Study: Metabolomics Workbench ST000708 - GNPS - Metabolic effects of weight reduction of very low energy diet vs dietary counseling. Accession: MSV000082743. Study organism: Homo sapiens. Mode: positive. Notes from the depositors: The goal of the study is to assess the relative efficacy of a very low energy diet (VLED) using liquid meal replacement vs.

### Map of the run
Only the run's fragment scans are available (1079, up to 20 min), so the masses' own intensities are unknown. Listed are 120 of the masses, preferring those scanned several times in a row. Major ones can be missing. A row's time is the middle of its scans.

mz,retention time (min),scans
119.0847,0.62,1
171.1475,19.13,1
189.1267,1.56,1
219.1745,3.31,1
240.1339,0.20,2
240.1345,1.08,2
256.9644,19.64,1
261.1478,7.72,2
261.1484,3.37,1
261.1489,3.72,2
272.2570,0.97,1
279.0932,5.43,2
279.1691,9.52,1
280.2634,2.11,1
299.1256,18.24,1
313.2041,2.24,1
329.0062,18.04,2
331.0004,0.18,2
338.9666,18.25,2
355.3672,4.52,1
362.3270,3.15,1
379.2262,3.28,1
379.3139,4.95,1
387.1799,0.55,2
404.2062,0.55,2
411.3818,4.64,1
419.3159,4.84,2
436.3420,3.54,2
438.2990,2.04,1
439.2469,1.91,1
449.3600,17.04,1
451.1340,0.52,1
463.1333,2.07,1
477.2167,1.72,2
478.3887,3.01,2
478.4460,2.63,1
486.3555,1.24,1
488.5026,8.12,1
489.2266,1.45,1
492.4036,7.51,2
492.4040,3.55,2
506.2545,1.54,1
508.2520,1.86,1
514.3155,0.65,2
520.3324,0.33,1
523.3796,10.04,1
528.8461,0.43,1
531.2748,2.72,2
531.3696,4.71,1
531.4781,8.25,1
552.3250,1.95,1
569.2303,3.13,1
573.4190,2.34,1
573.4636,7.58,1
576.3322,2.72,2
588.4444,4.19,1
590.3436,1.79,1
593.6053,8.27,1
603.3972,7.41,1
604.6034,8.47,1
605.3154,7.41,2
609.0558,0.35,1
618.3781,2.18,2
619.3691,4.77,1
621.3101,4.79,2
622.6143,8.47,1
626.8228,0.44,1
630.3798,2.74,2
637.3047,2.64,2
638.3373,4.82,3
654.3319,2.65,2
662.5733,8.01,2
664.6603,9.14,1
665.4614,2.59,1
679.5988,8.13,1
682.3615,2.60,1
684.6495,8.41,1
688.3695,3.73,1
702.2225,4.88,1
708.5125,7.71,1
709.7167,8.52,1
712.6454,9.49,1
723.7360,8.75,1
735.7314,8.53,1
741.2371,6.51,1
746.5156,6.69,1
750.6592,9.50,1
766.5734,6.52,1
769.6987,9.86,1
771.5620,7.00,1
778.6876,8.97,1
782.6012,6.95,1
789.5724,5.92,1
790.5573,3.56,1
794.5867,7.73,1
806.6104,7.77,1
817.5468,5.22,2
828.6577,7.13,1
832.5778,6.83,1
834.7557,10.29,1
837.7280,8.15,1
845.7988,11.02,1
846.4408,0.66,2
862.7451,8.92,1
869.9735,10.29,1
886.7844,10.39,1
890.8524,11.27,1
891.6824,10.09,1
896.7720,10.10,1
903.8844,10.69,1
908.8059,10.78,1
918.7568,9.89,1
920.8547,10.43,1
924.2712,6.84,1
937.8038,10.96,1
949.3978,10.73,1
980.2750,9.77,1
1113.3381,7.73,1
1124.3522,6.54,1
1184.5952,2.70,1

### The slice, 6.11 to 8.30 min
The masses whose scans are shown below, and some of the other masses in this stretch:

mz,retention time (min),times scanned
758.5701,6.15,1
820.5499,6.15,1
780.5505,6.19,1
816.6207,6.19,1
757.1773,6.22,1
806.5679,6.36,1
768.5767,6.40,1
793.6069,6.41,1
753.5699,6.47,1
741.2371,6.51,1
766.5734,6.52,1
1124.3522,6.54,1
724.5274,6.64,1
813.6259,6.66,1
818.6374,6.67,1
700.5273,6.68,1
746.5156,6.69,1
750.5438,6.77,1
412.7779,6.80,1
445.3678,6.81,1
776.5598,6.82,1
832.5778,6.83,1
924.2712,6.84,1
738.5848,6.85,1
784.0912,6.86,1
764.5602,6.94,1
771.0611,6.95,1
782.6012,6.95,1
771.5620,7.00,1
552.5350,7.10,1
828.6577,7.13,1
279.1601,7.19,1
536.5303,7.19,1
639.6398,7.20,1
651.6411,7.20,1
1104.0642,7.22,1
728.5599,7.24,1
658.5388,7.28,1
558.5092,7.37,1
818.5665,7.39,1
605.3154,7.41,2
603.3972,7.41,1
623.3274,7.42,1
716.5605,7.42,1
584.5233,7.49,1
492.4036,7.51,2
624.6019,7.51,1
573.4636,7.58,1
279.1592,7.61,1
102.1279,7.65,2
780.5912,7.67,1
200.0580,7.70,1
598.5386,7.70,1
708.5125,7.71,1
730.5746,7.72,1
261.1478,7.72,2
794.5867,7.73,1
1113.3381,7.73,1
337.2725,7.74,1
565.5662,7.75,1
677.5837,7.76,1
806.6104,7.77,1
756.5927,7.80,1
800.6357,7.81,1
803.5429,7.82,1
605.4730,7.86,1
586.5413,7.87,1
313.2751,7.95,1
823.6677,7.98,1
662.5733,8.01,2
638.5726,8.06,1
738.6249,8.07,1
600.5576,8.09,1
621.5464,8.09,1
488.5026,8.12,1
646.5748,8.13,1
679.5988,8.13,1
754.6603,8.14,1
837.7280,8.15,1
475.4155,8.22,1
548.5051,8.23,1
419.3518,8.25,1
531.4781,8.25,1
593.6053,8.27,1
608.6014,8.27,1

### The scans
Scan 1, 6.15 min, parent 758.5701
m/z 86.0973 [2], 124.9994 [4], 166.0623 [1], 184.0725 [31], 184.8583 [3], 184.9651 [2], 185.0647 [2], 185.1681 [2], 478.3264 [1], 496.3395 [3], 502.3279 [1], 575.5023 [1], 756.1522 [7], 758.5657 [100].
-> Fragments are those of a phosphatidylcholine. Mass fits PC 34:2, C42H80NO8P, as [M+H]+.
Peak formulas, by exact mass:
- 758.5657 = C42H81NO8P+ precursor
- 502.3279 = C26H49NO6P+
- 496.3395 = C24H51NO7P+
- 184.0725 = C5H15NO4P+
- 124.9994 = C2H6O4P+
- 86.0973 = C5H12N+

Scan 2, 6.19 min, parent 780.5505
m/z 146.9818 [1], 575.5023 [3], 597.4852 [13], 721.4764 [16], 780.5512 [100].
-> Appears at about the same time as scan 1, and together they fit one molecule, C42H80NO8P, as [M+H]+ there and [M+Na]+ here. That would make the ion C42H80NNaO8P+.
Peak formulas, by exact mass:
- 780.5512 = C42H80NNaO8P+ precursor
- 721.4764 = C39H71NaO8P+ (loss of C3H9N)
- 146.9818 = C2H5NaO4P+

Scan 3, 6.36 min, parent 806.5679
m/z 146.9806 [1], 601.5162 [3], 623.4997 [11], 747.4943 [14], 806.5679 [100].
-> Likely formula C44H82NO8P ([M+Na]+, ion C44H82NNaO8P+). (p = 0.78). Likely class: Glycerophospholipids.
Peak formulas, by exact mass:
- 806.5679 = C44H82NNaO8P+ precursor
- 747.4943 = C41H73NaO8P+ (loss of C3H9N)
- 146.9806 = C2H5NaO4P+

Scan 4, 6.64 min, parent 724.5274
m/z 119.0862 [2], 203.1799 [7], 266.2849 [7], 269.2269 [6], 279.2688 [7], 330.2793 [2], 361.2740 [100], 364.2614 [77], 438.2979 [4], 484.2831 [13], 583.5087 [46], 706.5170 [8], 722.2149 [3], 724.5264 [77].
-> A weak lead: PE O-36:5, C41H74NO7P, [M+H]+. (p = 0.59).
Peak formulas, by exact mass:
- 724.5264 = C41H75NO7P+ precursor
- 706.5170 = C41H73NO6P+ (loss of H2O)
- 583.5087 = C39H67O3+
- 484.2831 = C25H43NO6P+
- 438.2979 = C21H45NO6P+
- 361.2740 = C23H37O3+
- 279.2688 = C19H35O+
- 269.2269 = C20H29+
- 266.2849 = C18H36N+
- 203.1799 = C15H23+

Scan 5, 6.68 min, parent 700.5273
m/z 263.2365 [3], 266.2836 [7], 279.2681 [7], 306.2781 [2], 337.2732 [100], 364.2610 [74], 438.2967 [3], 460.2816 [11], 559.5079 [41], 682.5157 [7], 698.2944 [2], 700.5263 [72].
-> A weak lead: PE O-34:3, C39H74NO7P, [M+H]+. (p = 0.58).
Peak formulas, by exact mass:
- 700.5263 = C39H75NO7P+ precursor
- 682.5157 = C39H73NO6P+ (loss of H2O)
- 559.5079 = C37H67O3+
- 460.2816 = C23H43NO6P+
- 337.2732 = C21H37O3+
- 279.2681 = C19H35O+
- 266.2836 = C18H36N+

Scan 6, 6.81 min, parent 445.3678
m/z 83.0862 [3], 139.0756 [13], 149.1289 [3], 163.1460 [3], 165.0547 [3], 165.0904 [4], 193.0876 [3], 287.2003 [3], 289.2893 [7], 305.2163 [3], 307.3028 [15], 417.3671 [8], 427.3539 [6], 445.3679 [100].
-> Best ion formula, uncertain: C29H49O3+. A better scan would help confirm this.

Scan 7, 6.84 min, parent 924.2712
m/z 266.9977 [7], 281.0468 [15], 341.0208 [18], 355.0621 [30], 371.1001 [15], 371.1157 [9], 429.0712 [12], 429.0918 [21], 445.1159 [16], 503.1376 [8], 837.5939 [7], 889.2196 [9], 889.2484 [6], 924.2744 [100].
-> Likely siloxane background ion. A better scan would help confirm this. (p = 0.93)

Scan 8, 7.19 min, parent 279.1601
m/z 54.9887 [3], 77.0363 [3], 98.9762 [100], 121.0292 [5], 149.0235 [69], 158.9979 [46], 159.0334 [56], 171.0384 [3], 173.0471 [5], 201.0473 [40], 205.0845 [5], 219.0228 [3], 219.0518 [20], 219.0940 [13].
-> Probably not a sample metabolite as such: calcium adduct ion, CaC10H27N2O4+. (p = 0.73)

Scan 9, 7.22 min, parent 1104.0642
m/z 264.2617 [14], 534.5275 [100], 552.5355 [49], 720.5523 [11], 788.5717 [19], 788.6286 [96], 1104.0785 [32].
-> Ion formula C70H139N2O6+; adduct and structure open. This ion alone may not settle the call. Much of the strong signal is not assigned to this ion.

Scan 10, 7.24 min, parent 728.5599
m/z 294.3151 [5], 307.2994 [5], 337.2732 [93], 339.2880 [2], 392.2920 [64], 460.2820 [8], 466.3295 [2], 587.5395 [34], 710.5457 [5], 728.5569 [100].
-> A weak lead: PE O-36:3, C41H78NO7P, [M+H]+. (p = 0.52).
Peak formulas, by exact mass:
- 728.5569 = C41H79NO7P+ precursor
- 710.5457 = C41H77NO6P+ (loss of H2O)
- 587.5395 = C39H71O3+
- 460.2820 = C23H43NO6P+
- 337.2732 = C21H37O3+
- 307.2994 = C21H39O+
- 294.3151 = C20H40N+

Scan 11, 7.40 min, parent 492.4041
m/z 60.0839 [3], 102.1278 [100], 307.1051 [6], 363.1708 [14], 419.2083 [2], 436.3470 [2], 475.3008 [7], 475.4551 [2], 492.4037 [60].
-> Low-mass fragments fit 102.1278 C6H16N+. Formula candidates: C30H54NO4+, score 0.20. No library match.

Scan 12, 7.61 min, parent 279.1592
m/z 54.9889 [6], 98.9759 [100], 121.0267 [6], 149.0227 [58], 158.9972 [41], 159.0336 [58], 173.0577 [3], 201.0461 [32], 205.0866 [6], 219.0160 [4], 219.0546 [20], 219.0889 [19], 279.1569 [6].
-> Probably not a sample metabolite as such: calcium adduct ion, CaC10H27N2O4+. (p = 0.73)

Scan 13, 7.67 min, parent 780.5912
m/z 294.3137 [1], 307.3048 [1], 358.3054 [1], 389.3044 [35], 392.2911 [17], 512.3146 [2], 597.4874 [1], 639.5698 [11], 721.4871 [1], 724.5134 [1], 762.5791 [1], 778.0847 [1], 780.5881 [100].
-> A weak lead: PE O-40:5, C45H82NO7P, [M+H]+. (p = 0.52).
Peak formulas, by exact mass:
- 780.5881 = C45H83NO7P+ precursor
- 762.5791 = C45H81NO6P+ (loss of H2O)
- 639.5698 = C43H75O3+
- 512.3146 = C27H47NO6P+
- 392.2911 = C20H43NO4P+
- 389.3044 = C25H41O3+

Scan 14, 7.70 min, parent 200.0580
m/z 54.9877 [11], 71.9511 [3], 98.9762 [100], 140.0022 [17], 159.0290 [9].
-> Probably not a sample metabolite as such: calcium adduct ion, CaC7H14NO3+. (p = 0.58)

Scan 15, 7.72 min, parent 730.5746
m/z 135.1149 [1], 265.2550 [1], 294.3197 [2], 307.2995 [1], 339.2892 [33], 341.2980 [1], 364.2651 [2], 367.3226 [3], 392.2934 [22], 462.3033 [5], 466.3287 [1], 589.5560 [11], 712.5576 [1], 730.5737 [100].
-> A weak lead: PE O-36:2, C41H80NO7P, [M+H]+. (p = 0.54).
Peak formulas, by exact mass:
- 730.5737 = C41H81NO7P+ precursor
- 589.5560 = C39H73O3+
- 339.2892 = C21H39O3+
- 307.2995 = C21H39O+

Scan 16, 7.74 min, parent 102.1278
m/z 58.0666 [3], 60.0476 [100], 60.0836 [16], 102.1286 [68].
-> Best ion formula, uncertain: C6H16N+. Much of the strong signal is not assigned to this ion.

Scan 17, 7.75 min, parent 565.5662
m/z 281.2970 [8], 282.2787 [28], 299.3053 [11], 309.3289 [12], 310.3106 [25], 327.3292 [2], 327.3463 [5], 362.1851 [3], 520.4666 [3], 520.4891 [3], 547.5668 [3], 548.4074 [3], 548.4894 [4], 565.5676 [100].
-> [M+H]+ of C36H72N2O2; probably N-[2-(hexadecanoylamino)ethyl]octadecanamide, CCCCCCCCCCCCCCCCCC(=O)NCCNC(=O)CCCCCCCCCCCCCCC or a near isomer. A better scan would help confirm this. (p = 0.74).
Peak formulas, by exact mass:
- 565.5676 = C36H73N2O2+ precursor
- 310.3106 = C20H40NO+
- 299.3053 = C18H39N2O+
- 282.2787 = C18H36NO+

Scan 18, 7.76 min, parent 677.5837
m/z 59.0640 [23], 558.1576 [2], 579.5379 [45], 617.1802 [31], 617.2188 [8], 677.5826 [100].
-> Ion formula C41H77N2O5+; adduct and structure open. This ion alone may not settle the call.

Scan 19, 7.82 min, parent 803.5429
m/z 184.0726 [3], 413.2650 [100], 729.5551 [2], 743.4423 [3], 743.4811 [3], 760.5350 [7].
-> Best ion formula, uncertain: C48H76NaO8+. (p = 0.81).
Peak formulas, by exact mass:
- 413.2650 = C24H38NaO4+

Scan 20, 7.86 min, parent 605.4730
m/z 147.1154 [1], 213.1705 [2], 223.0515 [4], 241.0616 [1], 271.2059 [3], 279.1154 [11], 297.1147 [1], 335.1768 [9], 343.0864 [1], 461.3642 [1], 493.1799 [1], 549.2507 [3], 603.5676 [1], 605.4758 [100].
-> Ion formula C35H66NaO6+; adduct and structure open. This ion alone may not settle the call.

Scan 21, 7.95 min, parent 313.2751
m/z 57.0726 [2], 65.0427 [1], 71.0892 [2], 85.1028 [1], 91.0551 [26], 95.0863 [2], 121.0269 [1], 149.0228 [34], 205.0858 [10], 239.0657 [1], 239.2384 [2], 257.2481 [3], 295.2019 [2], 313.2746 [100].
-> Ion formula C19H37O3+; adduct and structure open. Possibly formed in the source.

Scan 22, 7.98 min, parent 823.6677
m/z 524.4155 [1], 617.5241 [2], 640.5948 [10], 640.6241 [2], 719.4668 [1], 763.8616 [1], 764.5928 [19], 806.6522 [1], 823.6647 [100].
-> Likely formula C46H93N2O6P ([M+Na]+, ion C46H93N2NaO6P+). (p = 0.95). Likely class: Sphingolipids.
Peak formulas, by exact mass:
- 823.6647 = C46H93N2NaO6P+ precursor
- 764.5928 = C43H84NNaO6P+ (loss of C3H9N)

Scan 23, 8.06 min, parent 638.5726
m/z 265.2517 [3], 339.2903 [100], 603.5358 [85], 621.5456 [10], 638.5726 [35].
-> The fragments point to diacylglycerol: DG 18:1_18:1, C39H72O5, [M+NH4]+. Double-bond positions are not determined.
Peak formulas, by exact mass:
- 638.5726 = C39H76NO5+ precursor
- 621.5456 = C39H73O5+ (loss of NH3)
- 603.5358 = C39H71O4+ (loss of H2O + NH3)
- 339.2903 = C21H39O3+

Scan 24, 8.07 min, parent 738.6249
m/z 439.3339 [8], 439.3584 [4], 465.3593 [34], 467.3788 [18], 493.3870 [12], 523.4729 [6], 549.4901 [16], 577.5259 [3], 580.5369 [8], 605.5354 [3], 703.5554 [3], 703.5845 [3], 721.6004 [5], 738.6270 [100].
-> Best ion formula, uncertain: C44H84NO7+.
Peak formulas, by exact mass:
- 738.6270 = C44H84NO7+ precursor
- 721.6004 = C44H81O7+ (loss of NH3)
- 703.5845 = C44H79O6+ (loss of H2O + NH3)
- 605.5354 = C35H73O7+
- 549.4901 = C35H65O4+
- 523.4729 = C33H63O4+
- 493.3870 = C30H53O5+
- 465.3593 = C28H49O5+

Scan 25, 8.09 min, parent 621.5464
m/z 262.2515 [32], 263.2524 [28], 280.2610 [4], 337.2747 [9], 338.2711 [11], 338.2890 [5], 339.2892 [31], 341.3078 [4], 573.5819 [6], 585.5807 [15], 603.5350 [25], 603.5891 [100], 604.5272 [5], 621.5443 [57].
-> Elutes with scan 23, and the two masses fit one molecule, C39H72O5, as [M+NH4]+ there and [M+H]+ here. The ion is then C39H73O5+.

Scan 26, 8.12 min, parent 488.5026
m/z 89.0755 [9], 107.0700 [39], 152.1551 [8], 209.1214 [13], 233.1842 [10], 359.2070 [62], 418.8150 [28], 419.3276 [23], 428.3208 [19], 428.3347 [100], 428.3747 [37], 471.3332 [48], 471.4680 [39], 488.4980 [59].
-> Best ion formula, uncertain: C30H66NO3+. A better scan would help confirm this.

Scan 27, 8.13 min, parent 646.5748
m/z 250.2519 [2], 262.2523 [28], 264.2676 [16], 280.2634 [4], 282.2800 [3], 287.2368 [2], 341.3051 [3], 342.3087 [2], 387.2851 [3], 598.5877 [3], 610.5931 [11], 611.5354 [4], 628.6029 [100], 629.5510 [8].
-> Ion formula C41H76NO4+; adduct and structure open.

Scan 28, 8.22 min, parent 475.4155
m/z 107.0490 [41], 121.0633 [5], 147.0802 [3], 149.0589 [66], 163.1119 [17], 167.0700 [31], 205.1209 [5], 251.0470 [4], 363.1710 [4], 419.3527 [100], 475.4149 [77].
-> [M+H]+ of C31H54O3; a weak lead is octadecyl 3-(3-tert-butyl-4-hydroxyphenyl)propanoate, CCCCCCCCCCCCCCCCCCOC(=O)CCc1ccc(O)c(C(C)(C)C)c1 or something close to it. (p = 0.58). Likely class: Fatty Acyls.
Peak formulas, by exact mass:
- 475.4149 = C31H55O3+ precursor
- 419.3527 = C27H47O3+ (loss of C4H8)
- 205.1209 = C13H17O2+
- 167.0700 = C9H11O3+
- 163.1119 = C11H15O+
- 149.0589 = C9H9O2+
- 107.0490 = C7H7O+

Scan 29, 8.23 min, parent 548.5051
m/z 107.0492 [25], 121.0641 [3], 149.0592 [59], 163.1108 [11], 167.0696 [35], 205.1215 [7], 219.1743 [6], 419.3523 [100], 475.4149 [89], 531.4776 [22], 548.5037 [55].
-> [M+NH4]+ of C35H62O3; probably Irganox 1076, CCCCCCCCCCCCCCCCCCOC(=O)CCc1cc(C(C)(C)C)c(O)c(C(C)(C)C)c1 or a near isomer. (p = 0.87). Likely class: Fatty Acyls.
Ranked candidates for C35H62O3 [M+NH4]+:
- Irganox 1076, CCCCCCCCCCCCCCCCCCOC(=O)CCc1cc(C(C)(C)C)c(O)c(C(C)(C)C)c1 39%
- octadecyl 3-(2,3-ditert-butyl-4-hydroxyphenyl)propanoate, CCCCCCCCCCCCCCCCCCOC(=O)CCc1ccc(O)c(C(C)(C)C)c1C(C)(C)C 3%
- none of these 58%
Peak formulas, by exact mass:
- 548.5037 = C35H66NO3+ precursor
- 531.4776 = C35H63O3+ (loss of NH3)
- 475.4149 = C31H55O3+ (loss of C4H11N)
- 419.3523 = C27H47O3+
- 219.1743 = C15H23O+
- 205.1215 = C13H17O2+
- 167.0696 = C9H11O3+
- 163.1108 = C11H15O+
- 149.0592 = C9H9O2+
- 107.0492 = C7H7O+

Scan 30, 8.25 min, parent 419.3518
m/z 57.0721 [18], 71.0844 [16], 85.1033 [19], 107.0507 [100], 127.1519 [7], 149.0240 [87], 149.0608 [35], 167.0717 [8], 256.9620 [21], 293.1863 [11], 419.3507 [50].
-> Best ion formula, uncertain: C27H47O3+. Possibly formed in the source.

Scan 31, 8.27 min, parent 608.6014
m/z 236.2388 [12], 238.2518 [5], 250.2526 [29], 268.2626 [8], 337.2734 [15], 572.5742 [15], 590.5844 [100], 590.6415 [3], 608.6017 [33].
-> A weak lead: Cer 39:1;O2, C39H77NO3, [M+H]+. (p = 0.60).
Peak formulas, by exact mass:
- 608.6017 = C39H78NO3+ precursor
- 590.5844 = C39H76NO2+ (loss of H2O)
- 572.5742 = C39H74NO+ (loss of 2 H2O)
- 268.2626 = C17H34NO+
- 250.2526 = C17H32N+
- 238.2518 = C16H32N+

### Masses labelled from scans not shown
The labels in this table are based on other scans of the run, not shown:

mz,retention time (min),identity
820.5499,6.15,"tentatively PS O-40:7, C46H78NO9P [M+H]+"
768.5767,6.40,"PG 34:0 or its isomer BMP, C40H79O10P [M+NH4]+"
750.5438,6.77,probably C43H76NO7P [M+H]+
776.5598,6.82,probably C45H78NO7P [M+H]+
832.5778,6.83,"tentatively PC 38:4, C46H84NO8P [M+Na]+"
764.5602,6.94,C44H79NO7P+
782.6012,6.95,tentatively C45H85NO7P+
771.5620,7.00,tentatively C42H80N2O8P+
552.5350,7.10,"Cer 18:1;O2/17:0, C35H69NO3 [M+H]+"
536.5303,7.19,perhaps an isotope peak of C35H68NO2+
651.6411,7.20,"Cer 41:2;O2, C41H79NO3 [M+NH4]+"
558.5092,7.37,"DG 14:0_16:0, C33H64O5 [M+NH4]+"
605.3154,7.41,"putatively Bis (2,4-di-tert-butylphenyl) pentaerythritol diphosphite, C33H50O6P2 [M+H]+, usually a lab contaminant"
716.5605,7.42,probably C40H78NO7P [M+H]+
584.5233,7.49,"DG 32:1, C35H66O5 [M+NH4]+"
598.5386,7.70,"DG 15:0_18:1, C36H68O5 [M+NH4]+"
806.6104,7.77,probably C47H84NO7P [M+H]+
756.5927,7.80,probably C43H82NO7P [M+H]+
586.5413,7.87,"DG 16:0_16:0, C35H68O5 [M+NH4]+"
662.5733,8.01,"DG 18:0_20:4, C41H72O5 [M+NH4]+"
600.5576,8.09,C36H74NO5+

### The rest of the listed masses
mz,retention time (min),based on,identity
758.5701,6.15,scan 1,"PC 34:2, C42H80NO8P [M+H]+"
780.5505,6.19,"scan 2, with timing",probably [M+Na]+ of the molecule that gives 758.5701 (PC 34:2)
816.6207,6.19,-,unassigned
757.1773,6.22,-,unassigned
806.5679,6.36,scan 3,probably C44H82NO8P [M+Na]+
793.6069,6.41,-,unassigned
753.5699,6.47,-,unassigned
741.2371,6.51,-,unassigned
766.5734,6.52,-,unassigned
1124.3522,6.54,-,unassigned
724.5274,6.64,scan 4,"tentatively PE O-36:5, C41H74NO7P [M+H]+"
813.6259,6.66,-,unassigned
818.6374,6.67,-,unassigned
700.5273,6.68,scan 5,"tentatively PE O-34:3, C39H74NO7P [M+H]+"
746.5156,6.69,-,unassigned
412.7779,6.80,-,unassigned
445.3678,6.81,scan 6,tentatively C29H49O3+
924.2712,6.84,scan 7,probably a siloxane background ion
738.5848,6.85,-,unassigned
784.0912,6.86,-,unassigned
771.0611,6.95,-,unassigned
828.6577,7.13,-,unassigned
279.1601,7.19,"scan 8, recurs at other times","probably a calcium adduct ion (perhaps background, or a peak's tail)"
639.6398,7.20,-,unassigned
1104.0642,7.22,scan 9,probably C70H139N2O6+ (the spectrum may be mixed)
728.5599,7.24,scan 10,"tentatively PE O-36:3, C41H78NO7P [M+H]+"
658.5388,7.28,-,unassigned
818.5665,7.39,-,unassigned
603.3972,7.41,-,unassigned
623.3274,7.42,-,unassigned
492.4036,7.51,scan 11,unassigned
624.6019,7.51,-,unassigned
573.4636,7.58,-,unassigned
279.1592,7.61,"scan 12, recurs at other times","probably a calcium adduct ion (perhaps background, or a peak's tail)"
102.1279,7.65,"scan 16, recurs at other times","tentatively C6H16N+ (the spectrum may be mixed) (perhaps background, or a peak's tail)"
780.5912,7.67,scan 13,"tentatively PE O-40:5, C45H82NO7P [M+H]+"
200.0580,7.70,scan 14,probably a calcium adduct ion
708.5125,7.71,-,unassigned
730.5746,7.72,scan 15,"tentatively PE O-36:2, C41H80NO7P [M+H]+"
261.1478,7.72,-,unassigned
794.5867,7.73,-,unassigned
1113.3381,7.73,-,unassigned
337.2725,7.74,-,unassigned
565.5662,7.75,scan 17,"likely N-[2-(hexadecanoylamino)ethyl]octadecanamide or an isomer, C36H72N2O2 [M+H]+, usually a lab contaminant"
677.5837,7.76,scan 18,probably C41H77N2O5+
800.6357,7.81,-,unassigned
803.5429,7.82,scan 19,tentatively C48H76NaO8+
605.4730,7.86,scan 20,probably C35H66NaO6+
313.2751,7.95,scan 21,probably C19H37O3+
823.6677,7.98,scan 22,probably C46H93N2O6P [M+Na]+
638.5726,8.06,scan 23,"DG 18:1_18:1, C39H72O5 [M+NH4]+"
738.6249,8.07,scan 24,tentatively C44H84NO7+
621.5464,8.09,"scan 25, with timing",probably [M+H]+ of the molecule that gives 638.5726 (DG 18:1_18:1)
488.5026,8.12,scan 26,tentatively C30H66NO3+
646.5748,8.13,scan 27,probably C41H76NO4+
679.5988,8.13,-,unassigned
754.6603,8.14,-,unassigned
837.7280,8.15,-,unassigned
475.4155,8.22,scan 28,"tentatively octadecyl 3-(3-tert-butyl-4-hydroxyphenyl)propanoate or an isomer, C31H54O3 [M+H]+, usually a lab contaminant"
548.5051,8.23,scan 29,"likely Irganox 1076 or an isomer, C35H62O3 [M+NH4]+, usually a lab contaminant"
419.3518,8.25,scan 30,tentatively C27H47O3+
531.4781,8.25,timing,"probably [M+H]+ of the molecule that gives 548.5051 (likely Irganox 1076 or an isomer), usually a lab contaminant"
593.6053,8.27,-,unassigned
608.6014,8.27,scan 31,"tentatively Cer 39:1;O2, C39H77NO3 [M+H]+"

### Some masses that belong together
- At 6.15 min, 2 masses probably come from one molecule, PC 34:2 (C42H80NO8P): 758.5701 [M+H]+ and 780.5505 [M+Na]+.
- At 8.06 min, 2 masses probably come from one molecule, DG 18:1_18:1 (C39H72O5): 638.5726 [M+NH4]+ and 621.5464 [M+H]+.
- At 8.23 min, 2 masses probably come from one molecule, likely Irganox 1076 or an isomer (C35H62O3), usually a lab contaminant: 548.5051 [M+NH4]+ and 531.4781 [M+H]+.